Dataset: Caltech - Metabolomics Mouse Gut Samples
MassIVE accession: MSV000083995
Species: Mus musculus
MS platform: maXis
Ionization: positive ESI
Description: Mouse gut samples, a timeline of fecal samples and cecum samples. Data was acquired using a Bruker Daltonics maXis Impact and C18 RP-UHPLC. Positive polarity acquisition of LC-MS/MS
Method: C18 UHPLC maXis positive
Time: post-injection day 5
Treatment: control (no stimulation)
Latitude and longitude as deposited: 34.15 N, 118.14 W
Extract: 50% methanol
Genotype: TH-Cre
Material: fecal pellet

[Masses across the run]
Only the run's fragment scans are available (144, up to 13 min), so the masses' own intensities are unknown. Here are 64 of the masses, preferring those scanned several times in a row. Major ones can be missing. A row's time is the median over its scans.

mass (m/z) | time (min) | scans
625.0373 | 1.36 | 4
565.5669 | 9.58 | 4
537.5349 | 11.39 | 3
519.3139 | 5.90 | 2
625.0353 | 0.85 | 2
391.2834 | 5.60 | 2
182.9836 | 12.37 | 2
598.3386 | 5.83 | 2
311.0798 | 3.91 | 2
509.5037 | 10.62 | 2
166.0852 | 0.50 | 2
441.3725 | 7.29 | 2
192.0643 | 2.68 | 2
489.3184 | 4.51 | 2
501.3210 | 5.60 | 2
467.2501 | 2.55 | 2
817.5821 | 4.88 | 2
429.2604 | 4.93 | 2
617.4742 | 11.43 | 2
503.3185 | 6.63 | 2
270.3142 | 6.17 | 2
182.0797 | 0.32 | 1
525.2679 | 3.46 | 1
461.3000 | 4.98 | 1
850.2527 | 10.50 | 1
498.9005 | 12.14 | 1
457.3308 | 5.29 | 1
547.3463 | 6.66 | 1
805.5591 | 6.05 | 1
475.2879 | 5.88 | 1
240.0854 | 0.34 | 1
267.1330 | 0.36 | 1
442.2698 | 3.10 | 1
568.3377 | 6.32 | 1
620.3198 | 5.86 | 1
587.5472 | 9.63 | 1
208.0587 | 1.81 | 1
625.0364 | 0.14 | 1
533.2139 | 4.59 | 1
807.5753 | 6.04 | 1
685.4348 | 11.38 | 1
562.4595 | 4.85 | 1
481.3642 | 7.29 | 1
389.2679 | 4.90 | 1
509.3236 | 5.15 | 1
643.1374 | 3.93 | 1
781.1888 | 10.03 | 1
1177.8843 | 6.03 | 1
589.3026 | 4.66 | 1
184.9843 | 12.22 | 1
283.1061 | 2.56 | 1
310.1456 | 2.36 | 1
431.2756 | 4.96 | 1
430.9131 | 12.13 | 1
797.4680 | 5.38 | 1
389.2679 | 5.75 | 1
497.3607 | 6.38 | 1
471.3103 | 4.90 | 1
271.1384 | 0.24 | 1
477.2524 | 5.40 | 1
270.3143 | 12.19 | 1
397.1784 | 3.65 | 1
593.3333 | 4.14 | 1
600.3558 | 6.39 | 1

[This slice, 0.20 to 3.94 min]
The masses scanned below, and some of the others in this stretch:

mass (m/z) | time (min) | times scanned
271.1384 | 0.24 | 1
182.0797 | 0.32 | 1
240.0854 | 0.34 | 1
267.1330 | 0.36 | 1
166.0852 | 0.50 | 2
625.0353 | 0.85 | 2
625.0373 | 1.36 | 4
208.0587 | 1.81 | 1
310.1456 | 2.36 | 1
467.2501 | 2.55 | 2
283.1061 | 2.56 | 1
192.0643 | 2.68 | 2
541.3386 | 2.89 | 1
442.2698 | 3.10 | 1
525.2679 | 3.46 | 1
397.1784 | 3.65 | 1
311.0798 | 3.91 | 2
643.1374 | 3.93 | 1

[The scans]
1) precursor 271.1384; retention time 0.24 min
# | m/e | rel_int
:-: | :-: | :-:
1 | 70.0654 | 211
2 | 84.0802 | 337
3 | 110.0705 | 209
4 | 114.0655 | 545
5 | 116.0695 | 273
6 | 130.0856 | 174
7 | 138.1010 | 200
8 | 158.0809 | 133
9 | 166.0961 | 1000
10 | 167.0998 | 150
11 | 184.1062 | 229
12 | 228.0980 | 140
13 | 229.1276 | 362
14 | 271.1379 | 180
Ion formula probably C11H19N4O4+. Confidence 0.69.
Assigned peaks: 70.0654: C4H8N+ | 84.0802: C5H10N+ | 110.0705: C5H8N3+ | 114.0655: C4H8N3O+ | 116.0695: C5H10NO2+ | 130.0856: C6H12NO2+ | 138.1010: C7H12N3+ | 158.0809: C7H12NO3+ | 166.0961: C8H12N3O+ | 184.1062: C8H14N3O2+ | 229.1276: C9H17N4O3+ | 271.1379: C11H19N4O4+ precursor

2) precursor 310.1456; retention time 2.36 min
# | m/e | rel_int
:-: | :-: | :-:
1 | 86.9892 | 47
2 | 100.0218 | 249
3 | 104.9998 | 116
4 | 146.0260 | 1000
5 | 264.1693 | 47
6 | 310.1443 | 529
C16H24NO3S+; most likely C16H23NO3S as [M+H]+. No structure assigned. Confidence 0.87. Class: Carboxylic acids and derivatives. A better scan would help confirm this.
Assigned peaks: 86.9892: C3H3OS+ | 100.0218: C4H6NS+ | 104.9998: C3H5O2S+ | 146.0260: C5H8NO2S+ | 310.1443: C16H24NO3S+ precursor
Candidates for C16H23NO3S [M+H]+, with the chance of each: CCC(C)(C)c1ccc(OCC2NC(C(=O)O)CS2)cc1 (13%) | Cc1ccc(C(C)(C)C)c(OCC2NC(C(=O)O)CS2)c1 (3%) | something else (84%)

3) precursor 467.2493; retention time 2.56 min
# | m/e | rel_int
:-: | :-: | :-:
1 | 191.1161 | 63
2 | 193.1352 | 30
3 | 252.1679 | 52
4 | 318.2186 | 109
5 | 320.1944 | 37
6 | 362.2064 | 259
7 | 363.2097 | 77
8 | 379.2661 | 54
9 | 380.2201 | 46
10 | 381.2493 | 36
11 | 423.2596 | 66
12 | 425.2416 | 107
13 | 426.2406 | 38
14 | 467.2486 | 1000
Ion formula probably C22H35N4O7+. Confidence 0.58.
Assigned peaks: 191.1161: C11H15N2O+ | 252.1679: C13H22N3O2+ | 320.1944: C17H26N3O3+ | 379.2661: C20H35N4O3+ | 381.2493: C21H35NO5+• | 467.2486: C22H35N4O7+ precursor
Candidates for C22H34N4O7 [M+H]+, with the chance of each: CC(=O)NC(CCCCN=c1ccn(CCCCC(NC(C)=O)C(=O)O)c(C)c1O)C(=O)O (23%) | something else (77%)

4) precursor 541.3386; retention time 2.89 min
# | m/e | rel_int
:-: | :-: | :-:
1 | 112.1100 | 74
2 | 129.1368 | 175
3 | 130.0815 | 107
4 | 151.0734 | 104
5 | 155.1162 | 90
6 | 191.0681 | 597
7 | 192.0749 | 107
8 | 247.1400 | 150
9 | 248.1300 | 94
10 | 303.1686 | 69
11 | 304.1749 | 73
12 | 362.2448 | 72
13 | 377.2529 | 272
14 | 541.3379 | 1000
C30H45N4O5+; most likely C30H44N4O5 as [M+H]+. No structure assigned. Confidence 0.85.
Assigned peaks: 129.1368: C7H17N2+ | 151.0734: C9H11O2+ | 155.1162: C8H15N2O+ | 191.0681: C11H11O3+ | 192.0749: C9H10N3O2+ | 248.1300: C17H16N2+• | 303.1686: C17H23N2O3+ | 304.1749: C17H24N2O3+• | 362.2448: C25H32NO+ | 377.2529: C20H33N4O3+ | 541.3379: C30H45N4O5+ precursor

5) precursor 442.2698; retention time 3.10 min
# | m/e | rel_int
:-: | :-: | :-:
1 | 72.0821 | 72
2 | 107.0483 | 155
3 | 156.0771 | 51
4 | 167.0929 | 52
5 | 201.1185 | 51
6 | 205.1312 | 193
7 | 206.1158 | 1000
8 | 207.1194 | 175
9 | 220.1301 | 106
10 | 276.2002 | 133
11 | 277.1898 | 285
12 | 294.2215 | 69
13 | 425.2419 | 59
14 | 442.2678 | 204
C25H36N3O4+; most likely C25H35N3O4 as [M+H]+. No structure assigned. Confidence 0.86. Class: Phenols.
Assigned peaks: 107.0483: C7H7O+ | 205.1312: C12H17N2O+ | 206.1158: C12H16NO2+ | 277.1898: C16H25N2O2+ | 425.2419: C25H33N2O4+ | 442.2678: C25H36N3O4+ precursor
Candidates for C25H35N3O4 [M+H]+, with the chance of each: NCCCCN(CCCNC(=O)CCc1ccc(O)cc1)C(=O)CCc1ccc(O)cc1 (in silico) (11%) | O=C(CCc1ccc(O)cc1)NCCCCNCCCNC(=O)CCc1ccc(O)cc1 (in silico) (5%) | something else (84%)

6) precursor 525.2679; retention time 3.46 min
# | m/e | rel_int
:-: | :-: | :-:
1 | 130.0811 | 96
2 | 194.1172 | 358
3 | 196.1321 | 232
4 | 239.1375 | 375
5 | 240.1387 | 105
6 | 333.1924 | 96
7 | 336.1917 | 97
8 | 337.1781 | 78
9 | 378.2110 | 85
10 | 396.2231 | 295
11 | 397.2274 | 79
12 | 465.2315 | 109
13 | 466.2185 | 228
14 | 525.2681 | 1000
Neutral losses: C5H7NO3 to 396.2231. Formula: undetermined. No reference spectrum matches.

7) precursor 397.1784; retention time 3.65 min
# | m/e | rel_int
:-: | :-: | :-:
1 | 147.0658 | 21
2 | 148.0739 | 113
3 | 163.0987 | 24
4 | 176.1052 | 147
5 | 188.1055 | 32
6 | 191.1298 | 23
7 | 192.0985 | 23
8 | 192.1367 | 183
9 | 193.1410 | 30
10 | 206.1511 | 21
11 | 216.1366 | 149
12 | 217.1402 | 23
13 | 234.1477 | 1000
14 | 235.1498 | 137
Ion formula probably C19H29N2O5S+. Confidence 0.56.
Assigned peaks: 148.0739: C9H10NO+ | 176.1052: C11H14NO+ | 192.1367: C12H18NO+ | 216.1366: C14H18NO+ | 234.1477: C14H20NO2+

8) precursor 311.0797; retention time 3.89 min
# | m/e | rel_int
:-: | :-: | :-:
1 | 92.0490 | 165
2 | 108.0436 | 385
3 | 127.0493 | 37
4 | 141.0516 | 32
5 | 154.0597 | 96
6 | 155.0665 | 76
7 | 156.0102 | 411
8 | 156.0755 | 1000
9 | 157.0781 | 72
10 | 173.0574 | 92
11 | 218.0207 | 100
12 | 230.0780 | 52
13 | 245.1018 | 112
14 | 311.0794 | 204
[M+H]+ of C12H14N4O4S, probably Sulfadimethoxine, COc1cc(NS(=O)(=O)c2ccc(N)cc2)nc(OC)n1. Confidence 0.79. Class: Benzene and substituted derivatives.
Assigned peaks: 92.0490: C6H6N+ (piece *c1ccc(N)cc1) | 108.0436: C6H6NO+ | 154.0597: C6H8N3O2+ (piece *Nc1cc(OC)nc(OC)n1) | 156.0102: C6H6NO2S+ (piece *S(=O)(=O)c1ccc(N)cc1) | 156.0755: C6H10N3O2+ (piece *Nc1cc(OC)nc(OC)n1) | 218.0207: C6H8N3O4S+ (piece *S(=O)(=O)Nc1cc(OC)nc(OC)n1) | 245.1018: C12H13N4O2+ | 311.0794: C12H15N4O4S+ precursor
Candidates for C12H14N4O4S [M+H]+, with the chance of each: Sulfadimethoxine, COc1cc(NS(=O)(=O)c2ccc(N)cc2)nc(OC)n1 (79%) | sulphamoprine, COc1cc(OC)nc(NS(=O)(=O)c2ccc(N)cc2)n1 (9%) | Sulfadoxine, COc1ncnc(NS(=O)(=O)c2ccc(N)cc2)c1OC (5%) | something else (7%)

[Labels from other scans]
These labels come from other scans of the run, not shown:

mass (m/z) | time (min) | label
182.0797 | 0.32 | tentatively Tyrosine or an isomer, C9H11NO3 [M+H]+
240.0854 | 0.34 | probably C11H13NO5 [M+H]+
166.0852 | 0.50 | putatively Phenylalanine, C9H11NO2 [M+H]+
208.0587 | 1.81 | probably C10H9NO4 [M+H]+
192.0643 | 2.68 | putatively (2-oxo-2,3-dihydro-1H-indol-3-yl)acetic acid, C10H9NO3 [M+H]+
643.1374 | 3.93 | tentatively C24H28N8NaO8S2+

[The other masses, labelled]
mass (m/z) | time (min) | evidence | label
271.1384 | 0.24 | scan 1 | tentatively C11H19N4O4+
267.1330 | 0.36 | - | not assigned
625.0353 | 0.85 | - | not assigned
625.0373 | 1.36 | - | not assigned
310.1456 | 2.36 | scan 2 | probably C16H23NO3S [M+H]+
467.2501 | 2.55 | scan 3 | tentatively C22H35N4O7+
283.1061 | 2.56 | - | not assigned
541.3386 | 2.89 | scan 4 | probably C30H44N4O5 [M+H]+
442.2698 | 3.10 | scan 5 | probably C25H35N3O4 [M+H]+
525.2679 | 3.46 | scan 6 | not assigned
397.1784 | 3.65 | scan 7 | tentatively C19H29N2O5S+
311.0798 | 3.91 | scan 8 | likely Sulfadimethoxine, C12H14N4O4S [M+H]+, often an added standard